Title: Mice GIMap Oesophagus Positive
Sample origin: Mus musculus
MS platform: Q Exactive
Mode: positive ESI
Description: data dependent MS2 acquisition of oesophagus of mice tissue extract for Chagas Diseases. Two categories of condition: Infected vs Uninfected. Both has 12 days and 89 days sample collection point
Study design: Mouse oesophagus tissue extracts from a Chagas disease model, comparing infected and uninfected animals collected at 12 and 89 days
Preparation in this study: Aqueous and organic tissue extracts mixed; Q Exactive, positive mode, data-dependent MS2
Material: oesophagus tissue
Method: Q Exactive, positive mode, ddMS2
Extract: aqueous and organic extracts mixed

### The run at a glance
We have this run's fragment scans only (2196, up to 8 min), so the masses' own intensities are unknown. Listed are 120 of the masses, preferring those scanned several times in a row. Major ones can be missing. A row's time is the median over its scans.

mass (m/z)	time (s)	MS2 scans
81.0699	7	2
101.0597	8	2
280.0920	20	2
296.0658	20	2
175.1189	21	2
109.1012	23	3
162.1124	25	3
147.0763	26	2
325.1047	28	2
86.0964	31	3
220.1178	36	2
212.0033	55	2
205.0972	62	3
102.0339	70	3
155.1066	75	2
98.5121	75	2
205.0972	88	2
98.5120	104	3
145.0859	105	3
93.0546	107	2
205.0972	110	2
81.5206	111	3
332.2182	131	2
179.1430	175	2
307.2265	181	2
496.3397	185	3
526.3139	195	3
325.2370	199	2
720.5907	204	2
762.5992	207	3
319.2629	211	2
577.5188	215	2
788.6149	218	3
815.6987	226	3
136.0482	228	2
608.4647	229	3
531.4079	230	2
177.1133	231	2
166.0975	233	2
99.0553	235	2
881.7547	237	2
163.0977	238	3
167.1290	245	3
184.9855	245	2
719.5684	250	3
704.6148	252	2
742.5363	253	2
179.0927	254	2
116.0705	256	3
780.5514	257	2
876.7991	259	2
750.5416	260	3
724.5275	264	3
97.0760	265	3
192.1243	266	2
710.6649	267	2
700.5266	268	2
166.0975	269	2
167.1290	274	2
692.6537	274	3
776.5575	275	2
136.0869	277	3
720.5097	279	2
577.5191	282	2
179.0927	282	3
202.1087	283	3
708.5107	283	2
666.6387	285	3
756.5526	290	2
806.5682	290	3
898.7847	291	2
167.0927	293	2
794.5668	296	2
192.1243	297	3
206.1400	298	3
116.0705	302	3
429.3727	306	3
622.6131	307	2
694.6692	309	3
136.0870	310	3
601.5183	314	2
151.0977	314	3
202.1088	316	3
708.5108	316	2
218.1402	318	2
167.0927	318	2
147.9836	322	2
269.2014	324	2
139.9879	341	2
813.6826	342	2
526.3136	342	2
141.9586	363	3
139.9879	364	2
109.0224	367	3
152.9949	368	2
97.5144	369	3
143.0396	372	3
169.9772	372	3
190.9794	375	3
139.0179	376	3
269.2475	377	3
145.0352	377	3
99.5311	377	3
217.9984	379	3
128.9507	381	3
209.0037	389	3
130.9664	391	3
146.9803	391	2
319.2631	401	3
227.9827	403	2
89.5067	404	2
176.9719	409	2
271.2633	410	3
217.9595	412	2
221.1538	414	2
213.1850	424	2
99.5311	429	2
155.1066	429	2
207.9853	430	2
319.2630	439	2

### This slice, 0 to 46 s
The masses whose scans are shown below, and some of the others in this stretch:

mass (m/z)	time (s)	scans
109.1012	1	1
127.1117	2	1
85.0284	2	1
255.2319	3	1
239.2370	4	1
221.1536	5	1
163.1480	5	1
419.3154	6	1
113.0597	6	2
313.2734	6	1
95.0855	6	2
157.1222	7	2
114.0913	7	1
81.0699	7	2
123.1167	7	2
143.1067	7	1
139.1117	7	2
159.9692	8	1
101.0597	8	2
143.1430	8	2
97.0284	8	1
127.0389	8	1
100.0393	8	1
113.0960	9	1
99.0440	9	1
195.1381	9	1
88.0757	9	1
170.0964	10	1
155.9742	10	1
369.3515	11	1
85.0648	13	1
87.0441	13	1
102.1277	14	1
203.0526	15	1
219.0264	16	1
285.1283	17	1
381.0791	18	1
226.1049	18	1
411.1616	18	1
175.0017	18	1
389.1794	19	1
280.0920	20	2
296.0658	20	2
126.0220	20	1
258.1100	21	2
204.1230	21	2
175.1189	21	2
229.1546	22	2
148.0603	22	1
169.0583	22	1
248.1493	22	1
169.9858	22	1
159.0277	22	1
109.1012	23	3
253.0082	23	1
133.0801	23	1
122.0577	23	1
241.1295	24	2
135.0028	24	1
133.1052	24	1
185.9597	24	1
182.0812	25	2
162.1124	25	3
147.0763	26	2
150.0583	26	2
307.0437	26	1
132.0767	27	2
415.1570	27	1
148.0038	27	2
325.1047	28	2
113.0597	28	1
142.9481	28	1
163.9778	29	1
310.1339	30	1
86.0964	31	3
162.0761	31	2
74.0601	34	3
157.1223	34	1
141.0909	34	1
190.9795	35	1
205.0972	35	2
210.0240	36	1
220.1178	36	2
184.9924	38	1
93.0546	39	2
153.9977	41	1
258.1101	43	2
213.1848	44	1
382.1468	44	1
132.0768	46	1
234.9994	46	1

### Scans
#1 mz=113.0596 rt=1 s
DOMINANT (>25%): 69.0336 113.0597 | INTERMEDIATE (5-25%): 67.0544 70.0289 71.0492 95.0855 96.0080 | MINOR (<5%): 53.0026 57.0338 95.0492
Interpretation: The ion is C6H9O2+. Possibly formed in the source.
Peak assignments:
- 113.0597 C6H9O2+ (precursor)
- 95.0492 C6H7O+ (H2O lost)
- 71.0492 C4H7O+ (C2H2O lost)
- 69.0336 C4H5O+ (C2H4O lost)
- 67.0544 C5H7+ (CH2O2 lost)
- 57.0338 C3H5O+ (C3H4O lost)
- 53.0026 C3HO+ (C3H8O lost)

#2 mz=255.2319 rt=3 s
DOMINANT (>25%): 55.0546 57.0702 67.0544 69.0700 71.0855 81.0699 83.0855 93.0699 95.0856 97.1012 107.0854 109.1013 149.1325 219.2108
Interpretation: The ion is C16H31O2+.
Peak assignments:
- 219.2108 C16H27+ (2 H2O lost)
- 109.1013 C8H13+
- 107.0854 C8H11+
- 97.1012 C7H13+
- 95.0856 C7H11+
- 93.0699 C7H9+
- 83.0855 C6H11+
- 81.0699 C6H9+
- 71.0855 C5H11+
- 69.0700 C5H9+
- 67.0544 C5H7+
- 57.0702 C4H9+
- 55.0546 C4H7+

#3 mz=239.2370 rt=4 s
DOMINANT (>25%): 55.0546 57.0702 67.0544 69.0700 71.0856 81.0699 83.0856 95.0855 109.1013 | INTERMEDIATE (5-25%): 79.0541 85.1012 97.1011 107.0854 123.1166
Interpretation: The ion is C16H31O+. Likely class: Fatty Acyls.
Peak assignments:
- 123.1166 C9H15+
- 109.1013 C8H13+
- 107.0854 C8H11+
- 97.1011 C7H13+
- 95.0855 C7H11+
- 85.1012 C6H13+
- 83.0856 C6H11+
- 81.0699 C6H9+
- 79.0541 C6H7+
- 71.0856 C5H11+
- 69.0700 C5H9+
- 67.0544 C5H7+
- 57.0702 C4H9+
- 55.0546 C4H7+

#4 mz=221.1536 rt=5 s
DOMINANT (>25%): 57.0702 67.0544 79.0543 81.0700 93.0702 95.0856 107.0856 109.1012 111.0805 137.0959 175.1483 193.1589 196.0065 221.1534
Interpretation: The ion is C14H21O2+.
Peak assignments:
- 221.1534 C14H21O2+ (precursor)
- 193.1589 C13H21O+ (CO lost)
- 175.1483 C13H19+ (CH2O2 lost)
- 137.0959 C9H13O+ (C5H8O lost)
- 111.0805 C7H11O+
- 109.1012 C8H13+
- 107.0856 C8H11+
- 95.0856 C7H11+
- 93.0702 C7H9+
- 81.0700 C6H9+
- 79.0543 C6H7+
- 67.0544 C5H7+
- 57.0702 C4H9+

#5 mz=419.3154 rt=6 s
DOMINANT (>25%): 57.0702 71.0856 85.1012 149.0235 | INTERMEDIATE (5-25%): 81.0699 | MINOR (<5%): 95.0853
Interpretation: Formula only (level 4): ion C26H43O4+; adduct uncertain.
Peak assignments:
- 149.0235 C8H5O3+
- 95.0853 C7H11+
- 85.1012 C6H13+
- 81.0699 C6H9+
- 71.0856 C5H11+
- 57.0702 C4H9+

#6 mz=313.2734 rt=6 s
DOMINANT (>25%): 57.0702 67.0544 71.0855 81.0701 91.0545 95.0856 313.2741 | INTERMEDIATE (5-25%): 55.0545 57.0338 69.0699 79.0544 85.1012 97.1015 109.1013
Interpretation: The ion is C19H37O3+.
Peak assignments:
- 313.2741 C19H37O3+ (precursor)
- 109.1013 C8H13+
- 97.1015 C7H13+
- 95.0856 C7H11+
- 91.0545 C7H7+
- 85.1012 C6H13+
- 81.0701 C6H9+
- 79.0544 C6H7+
- 71.0855 C5H11+
- 69.0699 C5H9+
- 67.0544 C5H7+
- 57.0702 C4H9+
- 57.0338 C3H5O+
- 55.0545 C4H7+

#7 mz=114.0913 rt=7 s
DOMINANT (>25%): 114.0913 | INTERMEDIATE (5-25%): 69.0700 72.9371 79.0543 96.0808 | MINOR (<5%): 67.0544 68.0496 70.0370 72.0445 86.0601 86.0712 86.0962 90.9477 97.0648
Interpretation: The ion is C6H12NO+.
Peak assignments:
- 114.0913 C6H12NO+ (precursor)
- 97.0648 C6H9O+ (NH3 lost)
- 96.0808 C6H10N+ (H2O lost)
- 86.0962 C5H12N+ (CO lost)
- 86.0601 C4H8NO+ (C2H4 lost)
- 79.0543 C6H7+ (H2O + NH3 lost)
- 72.0445 C3H6NO+ (C3H6 lost)
- 69.0700 C5H9+ (CH3NO lost)
- 68.0496 C4H6N+ (C2H6O lost)
- 67.0544 C5H7+ (CH5NO lost)

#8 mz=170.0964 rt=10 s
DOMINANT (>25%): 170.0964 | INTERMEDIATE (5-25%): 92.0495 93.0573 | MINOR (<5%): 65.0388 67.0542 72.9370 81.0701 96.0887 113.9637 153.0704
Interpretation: The ion is C12H12N+. Likely class: Benzene and substituted derivatives.
Peak assignments:
- 170.0964 C12H12N+ (precursor)
- 153.0704 C12H9+ (NH3 lost)
- 93.0573 C6H7N+•
- 92.0495 C6H6N+ (C6H6 lost)
- 81.0701 C6H9+ (C6H3N lost)
- 67.0542 C5H7+
- 65.0388 C5H5+

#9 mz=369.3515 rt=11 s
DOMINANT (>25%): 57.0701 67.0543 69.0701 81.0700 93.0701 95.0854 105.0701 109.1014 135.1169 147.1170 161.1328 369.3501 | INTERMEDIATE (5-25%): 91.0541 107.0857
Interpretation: The ion is C27H45+. Likely class: Steroids and steroid derivatives.
Peak assignments:
- 369.3501 C27H45+ (precursor)
- 161.1328 C12H17+
- 147.1170 C11H15+
- 135.1169 C10H15+
- 109.1014 C8H13+
- 107.0857 C8H11+
- 105.0701 C8H9+
- 95.0854 C7H11+
- 93.0701 C7H9+
- 91.0541 C7H7+
- 81.0700 C6H9+
- 69.0701 C5H9+
- 67.0543 C5H7+
- 57.0701 C4H9+

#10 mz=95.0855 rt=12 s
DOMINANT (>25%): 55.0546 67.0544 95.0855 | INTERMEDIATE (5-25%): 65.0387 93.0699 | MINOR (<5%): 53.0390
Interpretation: The ion is C7H11+.
Peak assignments:
- 95.0855 C7H11+ (precursor)
- 67.0544 C5H7+ (C2H4 lost)
- 65.0387 C5H5+ (C2H6 lost)
- 55.0546 C4H7+ (C3H4 lost)
- 53.0390 C4H5+ (C3H6 lost)

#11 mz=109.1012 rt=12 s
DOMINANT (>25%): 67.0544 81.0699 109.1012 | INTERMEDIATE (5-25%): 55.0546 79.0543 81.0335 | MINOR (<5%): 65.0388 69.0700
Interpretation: The ion is C8H13+.
Peak assignments:
- 109.1012 C8H13+ (precursor)
- 81.0699 C6H9+ (C2H4 lost)
- 79.0543 C6H7+ (C2H6 lost)
- 69.0700 C5H9+ (C3H4 lost)
- 67.0544 C5H7+ (C3H6 lost)
- 65.0388 C5H5+ (C3H8 lost)
- 55.0546 C4H7+ (C4H6 lost)

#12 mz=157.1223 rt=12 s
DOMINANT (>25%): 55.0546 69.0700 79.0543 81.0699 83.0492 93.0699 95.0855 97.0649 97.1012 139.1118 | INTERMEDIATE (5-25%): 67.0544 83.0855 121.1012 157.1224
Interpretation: Ion C9H17O2+, likely [M+H]+ of C9H16O2; structure open. Likely class: Lactones.
Possible structures for C9H16O2 [M+H]+ (probability):
- Hept-trans-2-en-1-yl acetate, CCCCC=CCOC(C)=O: 0.07
- hex-2-en-1-yl propanoate, CCCC=CCOC(=O)CC: 0.06
- Delta-nonalactone, CCCCC1CCCC(=O)O1: 0.04
- Allyl hexanoate, C=CCOC(=O)CCCCC: 0.03
- not listed: 0.80
Peak assignments:
- 157.1224 C9H17O2+ (precursor)
- 139.1118 C9H15O+ (H2O lost)
- 121.1012 C9H13+ (2 H2O lost)
- 97.1012 C7H13+ (C2H4O2 lost)
- 97.0649 C6H9O+ (C3H8O lost)
- 95.0855 C7H11+ (C2H6O2 lost)
- 93.0699 C7H9+
- 83.0855 C6H11+ (C3H6O2 lost)
- 83.0492 C5H7O+ (C4H10O lost)
- 81.0699 C6H9+ (C3H8O2 lost)
- 79.0543 C6H7+
- 69.0700 C5H9+ (C4H8O2 lost)
- 67.0544 C5H7+ (C4H10O2 lost)
- 55.0546 C4H7+

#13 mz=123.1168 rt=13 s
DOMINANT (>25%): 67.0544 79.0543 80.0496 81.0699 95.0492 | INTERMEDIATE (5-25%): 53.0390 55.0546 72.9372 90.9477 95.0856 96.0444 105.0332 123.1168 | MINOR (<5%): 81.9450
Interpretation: Tentative composition C9H15+.
Peak assignments:
- 123.1168 C9H15+ (precursor)
- 95.0856 C7H11+ (C2H4 lost)
- 81.0699 C6H9+ (C3H6 lost)
- 79.0543 C6H7+ (C3H8 lost)
- 67.0544 C5H7+ (C4H8 lost)
- 55.0546 C4H7+ (C5H8 lost)
- 53.0390 C4H5+ (C5H10 lost)

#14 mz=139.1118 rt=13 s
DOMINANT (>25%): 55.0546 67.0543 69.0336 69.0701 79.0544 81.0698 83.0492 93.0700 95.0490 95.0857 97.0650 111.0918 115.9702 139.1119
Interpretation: Comes out with scan 12, and the two masses fit one molecule, C9H16O2, as [M+H]+ there and [M+H-H2O]+ here. The ion is then C9H15O+.
Peak assignments:
- 139.1119 C9H15O+ (precursor)
- 97.0650 C6H9O+ (C3H6 lost)
- 95.0857 C7H11+ (C2H4O lost)
- 95.0490 C6H7O+ (C3H8 lost)
- 93.0700 C7H9+ (C2H6O lost)
- 83.0492 C5H7O+ (C4H8 lost)
- 81.0698 C6H9+ (C3H6O lost)
- 79.0544 C6H7+ (C3H8O lost)
- 69.0701 C5H9+ (C4H6O lost)
- 69.0336 C4H5O+ (C5H10 lost)
- 67.0543 C5H7+ (C4H8O lost)
- 55.0546 C4H7+ (C5H8O lost)

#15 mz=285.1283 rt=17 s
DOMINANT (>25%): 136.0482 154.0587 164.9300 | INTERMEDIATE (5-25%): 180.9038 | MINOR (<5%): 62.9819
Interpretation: Tentative composition C8H18N6NaO4+.
Peak assignments:
- 154.0587 C4H9N3NaO2+
- 136.0482 C4H7N3NaO+

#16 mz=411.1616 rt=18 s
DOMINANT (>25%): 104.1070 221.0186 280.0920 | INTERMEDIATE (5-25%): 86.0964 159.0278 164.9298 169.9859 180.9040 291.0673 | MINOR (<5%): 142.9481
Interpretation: Small ions: 104.1070 C5H14NO+, 86.0964 C5H12N+. Often a marker: 104.1070 (choline); isomers are possible.

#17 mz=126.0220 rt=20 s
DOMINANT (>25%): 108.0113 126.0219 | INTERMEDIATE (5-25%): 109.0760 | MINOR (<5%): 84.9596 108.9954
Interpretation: Taurine, NCCS(=O)(=O)O; C2H7NO3S, [M+H]+. No standard was run.
Possible structures for C2H7NO3S [M+H]+ (probability):
- Taurine, NCCS(=O)(=O)O: 0.97
- not listed: 0.03
Peak assignments:
- 126.0219 C2H8NO3S+ (precursor)
- 108.9954 C2H5O3S+ (NH3 lost)
- 108.0113 C2H6NO2S+ (H2O lost)

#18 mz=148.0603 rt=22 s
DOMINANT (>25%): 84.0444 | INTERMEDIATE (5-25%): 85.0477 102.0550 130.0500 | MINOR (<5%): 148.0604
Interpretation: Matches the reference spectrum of glutamic acid. Formula C5H9NO4, ion [M+H]+, structure C(=O)(O)C(N)CCC(=O)O.
Peak assignments:
- 148.0604 C5H10NO4+ (precursor)
- 130.0500 C5H8NO3+ (H2O lost)
- 102.0550 C4H8NO2+ (CH2O2 lost)
- 84.0444 C4H6NO+ (CH2O2 + H2O lost)

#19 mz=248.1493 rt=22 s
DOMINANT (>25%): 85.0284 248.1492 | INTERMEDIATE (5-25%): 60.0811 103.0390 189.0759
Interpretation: [M+H]+ of CAR 4:0;O, C11H21NO5; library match, given at the level the spectrum supports.
Peak assignments:
- 248.1492 C11H22NO5+ (precursor)
- 189.0759 C8H13O5+ (C3H9N lost)
- 103.0390 C4H7O3+
- 85.0284 C4H5O2+
- 60.0811 C3H10N+

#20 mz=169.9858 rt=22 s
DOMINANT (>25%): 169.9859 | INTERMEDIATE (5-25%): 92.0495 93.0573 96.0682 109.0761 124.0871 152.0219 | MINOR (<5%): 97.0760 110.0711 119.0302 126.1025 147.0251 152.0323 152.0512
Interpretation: Elutes with scan 17, and the two masses fit one molecule, C2H7NO3S, as [M+H]+ there and [M+2Na-H]+ here. Without that clue: Unknown.

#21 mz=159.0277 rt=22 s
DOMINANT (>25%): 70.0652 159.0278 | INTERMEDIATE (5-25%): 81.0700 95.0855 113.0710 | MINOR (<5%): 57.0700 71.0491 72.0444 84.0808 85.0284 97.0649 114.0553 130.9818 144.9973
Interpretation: Tentative composition C5H4N4NaO+. Possibly formed in the source.

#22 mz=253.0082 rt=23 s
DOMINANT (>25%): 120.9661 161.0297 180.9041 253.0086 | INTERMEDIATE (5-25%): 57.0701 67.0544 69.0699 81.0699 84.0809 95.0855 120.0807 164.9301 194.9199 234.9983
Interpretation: Losses from the precursor: H2O to 234.9983, C5H8O4 to 120.9661.

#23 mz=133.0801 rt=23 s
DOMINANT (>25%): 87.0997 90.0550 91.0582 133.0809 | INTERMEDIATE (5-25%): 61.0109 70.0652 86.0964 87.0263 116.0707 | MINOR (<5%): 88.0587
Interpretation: The ion is C4H10N3O2+. The selected precursor is its M+1 isotope peak.

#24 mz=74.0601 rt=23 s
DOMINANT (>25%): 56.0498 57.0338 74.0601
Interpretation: Ion C3H8NO+, likely [M+H]+ of C3H7NO; structure open.
Possible structures for C3H7NO [M+H]+ (probability):
- Aminoacetone, CC(=O)CN: 0.32
- not listed: 0.68
Peak assignments:
- 74.0601 C3H8NO+ (precursor)
- 57.0338 C3H5O+ (NH3 lost)
- 56.0498 C3H6N+ (H2O lost)

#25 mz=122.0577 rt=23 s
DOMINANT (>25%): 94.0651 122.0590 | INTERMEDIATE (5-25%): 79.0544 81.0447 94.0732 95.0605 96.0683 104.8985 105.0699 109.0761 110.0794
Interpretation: Small ions: 81.0447 C4H5N2+.

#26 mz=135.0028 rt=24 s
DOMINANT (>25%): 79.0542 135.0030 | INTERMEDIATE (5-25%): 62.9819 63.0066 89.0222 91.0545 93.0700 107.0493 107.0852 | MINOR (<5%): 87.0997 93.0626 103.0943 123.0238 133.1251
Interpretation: Not annotated.

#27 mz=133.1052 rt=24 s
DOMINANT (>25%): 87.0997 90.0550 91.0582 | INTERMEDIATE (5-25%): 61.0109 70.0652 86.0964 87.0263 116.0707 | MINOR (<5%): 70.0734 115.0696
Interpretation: The ion is C6H14NO2+. The selected precursor is its M+1 isotope peak.

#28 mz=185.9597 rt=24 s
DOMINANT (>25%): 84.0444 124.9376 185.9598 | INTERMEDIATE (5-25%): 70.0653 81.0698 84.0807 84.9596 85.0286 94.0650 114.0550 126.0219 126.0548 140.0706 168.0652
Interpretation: No confident match or formula.

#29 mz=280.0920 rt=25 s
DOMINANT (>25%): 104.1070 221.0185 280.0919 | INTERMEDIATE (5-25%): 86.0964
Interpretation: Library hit: Glycero-3-phosphocholine; C8H20NO6P; [M+Na]+; C[N+](C)(C)CCOP(=O)([O-])OCC(O)CO. Compound class: Glycerophospholipids.
Peak assignments:
- 280.0919 C8H20NNaO6P+ (precursor)
- 221.0185 C5H11NaO6P+ from *CCOP(=O)([O-])OCC(O)CO
- 104.1070 C5H14NO+ choline
- 86.0964 C5H12N+

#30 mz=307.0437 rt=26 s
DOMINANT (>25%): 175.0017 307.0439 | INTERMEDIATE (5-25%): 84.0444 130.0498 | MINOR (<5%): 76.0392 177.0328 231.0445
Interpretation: Losses from the precursor: C5H8O4 to 175.0017. Formula candidates: C8H12N4O7P+ 0.69; C9H12ClN4O6+ 0.11. If right, neutral C8H11N4O7P, [M+H]+. If C8H12N4O7P+: assigned product ions: 130.0498 C5H8NO3+, 84.0444 C4H6NO+, 76.0392 C2H6NO2+.

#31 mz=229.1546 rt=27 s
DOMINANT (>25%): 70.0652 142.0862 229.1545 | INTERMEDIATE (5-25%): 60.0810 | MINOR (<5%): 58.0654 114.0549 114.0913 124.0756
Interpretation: Likely Tmap, CC(C(=O)N1CCCC1C(=O)[O-])[N+](C)(C)C (C11H21N2O3, [M]+). Likely class: Carboxylic acids and derivatives.
Possible structures for C11H20N2O3 [M]+ (probability):
- Tmap, CC(C(=O)N1CCCC1C(=O)[O-])[N+](C)(C)C: 0.70
- not listed: 0.30
Peak assignments:
- 229.1545 C11H21N2O3+ (precursor)
- 142.0862 C7H12NO2+ (C4H9NO lost)
- 124.0756 C7H10NO+
- 114.0913 C6H12NO+
- 114.0549 C5H8NO2+
- 70.0652 C4H8N+ pyrrolinium (proline/pyrrolidine immonium)
- 60.0810 C3H10N+ protonated trimethylamine
- 58.0654 C3H8N+

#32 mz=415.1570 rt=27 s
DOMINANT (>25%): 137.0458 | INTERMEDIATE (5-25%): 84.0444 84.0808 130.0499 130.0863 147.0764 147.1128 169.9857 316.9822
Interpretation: Small ions: 147.1128 C6H15N2O2+, 147.0764 C5H11N2O3+, 137.0458 C5H5N4O+, 130.0863 C6H12NO2+, 130.0499 C5H8NO3+, 84.0808 C5H10N+, 84.0444 C4H6NO+. Often a marker: 84.0444 (glutamate or glutamine fragment); isomers are possible. Formula candidates: C15H23N6O8+ 0.28.

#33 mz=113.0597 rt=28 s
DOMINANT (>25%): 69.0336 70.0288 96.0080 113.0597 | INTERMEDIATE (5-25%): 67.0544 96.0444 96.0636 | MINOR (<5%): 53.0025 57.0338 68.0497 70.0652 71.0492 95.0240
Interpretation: The ion is C6H9O2+.

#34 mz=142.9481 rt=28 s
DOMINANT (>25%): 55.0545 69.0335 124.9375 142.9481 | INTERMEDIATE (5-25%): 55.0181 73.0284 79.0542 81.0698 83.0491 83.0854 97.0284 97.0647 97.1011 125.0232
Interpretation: Losses from the precursor: H2O to 124.9375.

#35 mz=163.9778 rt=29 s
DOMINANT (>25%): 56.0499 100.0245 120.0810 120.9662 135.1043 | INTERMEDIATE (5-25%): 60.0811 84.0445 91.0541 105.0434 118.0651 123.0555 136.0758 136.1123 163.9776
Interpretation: Tentative composition C2H7KNO3S+. This ion alone may not settle the call. Some main peaks are unassigned, so the spectrum may be mixed.

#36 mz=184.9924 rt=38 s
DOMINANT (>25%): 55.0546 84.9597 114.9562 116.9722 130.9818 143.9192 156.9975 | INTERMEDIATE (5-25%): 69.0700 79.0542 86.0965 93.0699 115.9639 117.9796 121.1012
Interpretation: Losses from the precursor: CO to 156.9975.

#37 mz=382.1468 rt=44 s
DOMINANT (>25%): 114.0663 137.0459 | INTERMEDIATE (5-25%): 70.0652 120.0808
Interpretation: Small ions: 137.0459 C5H5N4O+, 120.0808 C8H10N+, 114.0663 C4H8N3O+, 70.0652 C4H8N+. Formula candidates: C14H20N7O6+ 0.30.

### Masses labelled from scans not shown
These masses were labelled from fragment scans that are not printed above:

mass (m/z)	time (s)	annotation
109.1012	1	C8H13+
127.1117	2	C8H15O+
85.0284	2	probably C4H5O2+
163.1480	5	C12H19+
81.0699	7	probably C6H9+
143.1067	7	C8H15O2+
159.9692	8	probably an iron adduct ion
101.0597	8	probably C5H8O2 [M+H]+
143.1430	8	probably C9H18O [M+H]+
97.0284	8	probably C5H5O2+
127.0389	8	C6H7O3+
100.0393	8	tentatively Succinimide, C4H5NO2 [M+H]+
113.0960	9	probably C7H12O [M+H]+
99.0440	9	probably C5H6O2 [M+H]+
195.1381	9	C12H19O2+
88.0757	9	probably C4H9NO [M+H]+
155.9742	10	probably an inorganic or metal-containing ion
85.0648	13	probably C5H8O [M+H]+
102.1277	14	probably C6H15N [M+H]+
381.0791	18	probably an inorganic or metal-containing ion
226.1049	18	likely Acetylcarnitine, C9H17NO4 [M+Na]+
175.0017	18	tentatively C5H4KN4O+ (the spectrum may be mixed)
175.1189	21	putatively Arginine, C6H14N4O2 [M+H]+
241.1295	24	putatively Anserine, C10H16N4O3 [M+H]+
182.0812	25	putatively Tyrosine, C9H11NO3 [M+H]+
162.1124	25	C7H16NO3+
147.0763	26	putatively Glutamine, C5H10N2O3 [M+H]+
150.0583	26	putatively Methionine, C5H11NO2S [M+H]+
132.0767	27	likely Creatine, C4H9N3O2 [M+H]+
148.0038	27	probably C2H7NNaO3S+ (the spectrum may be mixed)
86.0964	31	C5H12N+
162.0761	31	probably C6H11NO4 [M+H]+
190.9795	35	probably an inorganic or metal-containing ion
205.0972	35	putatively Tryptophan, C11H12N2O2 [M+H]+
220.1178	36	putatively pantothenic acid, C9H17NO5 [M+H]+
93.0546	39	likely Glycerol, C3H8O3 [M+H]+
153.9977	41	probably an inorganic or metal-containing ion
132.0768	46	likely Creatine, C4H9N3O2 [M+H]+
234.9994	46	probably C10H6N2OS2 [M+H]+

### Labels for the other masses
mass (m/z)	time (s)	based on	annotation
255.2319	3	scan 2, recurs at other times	C16H31O2+ (perhaps background, or a peak's tail)
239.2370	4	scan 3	C16H31O+
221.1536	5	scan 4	C14H21O2+
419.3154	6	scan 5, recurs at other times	C26H43O4+ (perhaps background, or a peak's tail)
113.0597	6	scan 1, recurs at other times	C6H9O2+ (perhaps background, or a peak's tail)
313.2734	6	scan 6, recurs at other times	C19H37O3+ (perhaps background, or a peak's tail)
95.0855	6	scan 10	C7H11+
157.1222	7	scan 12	probably C9H16O2 [M+H]+
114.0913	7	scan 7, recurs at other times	C6H12NO+ (perhaps background, or a peak's tail)
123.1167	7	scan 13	tentatively C9H15+
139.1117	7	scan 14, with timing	probably [M+H-H2O]+ of the molecule that gives 157.1222 (C9H16O2)
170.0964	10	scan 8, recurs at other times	C12H12N+ (perhaps background, or a peak's tail)
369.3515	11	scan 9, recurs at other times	C27H45+ (perhaps background, or a peak's tail)
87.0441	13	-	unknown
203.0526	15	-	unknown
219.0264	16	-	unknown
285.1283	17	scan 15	tentatively C8H18N6NaO4+
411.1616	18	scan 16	unknown
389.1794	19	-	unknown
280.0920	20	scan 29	putatively Glycero-3-phosphocholine, C8H20NO6P [M+Na]+
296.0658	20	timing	probably [M+K]+ of the molecule that gives 280.0920 (putatively Glycero-3-phosphocholine)
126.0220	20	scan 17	Taurine, C2H7NO3S [M+H]+
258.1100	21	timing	probably [M+H]+ of the molecule that gives 280.0920 (putatively Glycero-3-phosphocholine)
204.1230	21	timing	probably [M+H]+ of the molecule that gives 226.1049 (likely Acetylcarnitine)
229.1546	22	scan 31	likely Tmap, C11H21N2O3 [M]+
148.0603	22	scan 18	putatively glutamic acid, C5H9NO4 [M+H]+
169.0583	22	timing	probably [M+Na]+ of the molecule that gives 147.0763 (putatively Glutamine)
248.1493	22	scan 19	putatively CAR 4:0;O, C11H21NO5 [M+H]+
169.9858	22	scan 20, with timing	probably [M+2Na-H]+ of the molecule that gives 126.0220 (Taurine)
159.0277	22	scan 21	tentatively C5H4N4NaO+
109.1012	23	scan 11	C8H13+
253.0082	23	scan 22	unknown
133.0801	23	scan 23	perhaps an isotope peak of C4H10N3O2+
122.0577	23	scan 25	unknown
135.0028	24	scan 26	unknown
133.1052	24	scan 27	perhaps an isotope peak of C6H14NO2+
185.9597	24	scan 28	unknown
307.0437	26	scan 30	unknown
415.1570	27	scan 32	unknown
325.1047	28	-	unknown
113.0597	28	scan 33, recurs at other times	probably C6H9O2+ (perhaps background, or a peak's tail)
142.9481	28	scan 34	unknown
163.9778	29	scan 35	tentatively C2H7KNO3S+ (the spectrum may be mixed)
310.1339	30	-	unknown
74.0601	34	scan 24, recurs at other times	probably C3H7NO [M+H]+ (perhaps background, or a peak's tail)
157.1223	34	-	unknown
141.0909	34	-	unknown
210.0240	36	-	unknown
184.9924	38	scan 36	unknown
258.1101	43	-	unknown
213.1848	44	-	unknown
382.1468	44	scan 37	unknown

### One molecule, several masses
- At 7 s, 2 masses probably come from one molecule, C9H16O2: 157.1222 [M+H]+ and 139.1117 [M+H-H2O]+.
- At 18 s, 2 masses probably come from one molecule, likely Acetylcarnitine (C9H17NO4): 226.1049 [M+Na]+ and 204.1230 [M+H]+.
- At 20 s, 3 masses probably come from one molecule, putatively Glycero-3-phosphocholine (C8H20NO6P): 280.0920 [M+Na]+, 258.1100 [M+H]+ and 296.0658 [M+K]+.
- At 20 s, 2 masses probably come from one molecule, Taurine (C2H7NO3S): 126.0220 [M+H]+ and 169.9858 [M+2Na-H]+.
- At 26 s, 2 masses probably come from one molecule, putatively Glutamine (C5H10N2O3): 147.0763 [M+H]+ and 169.0583 [M+Na]+.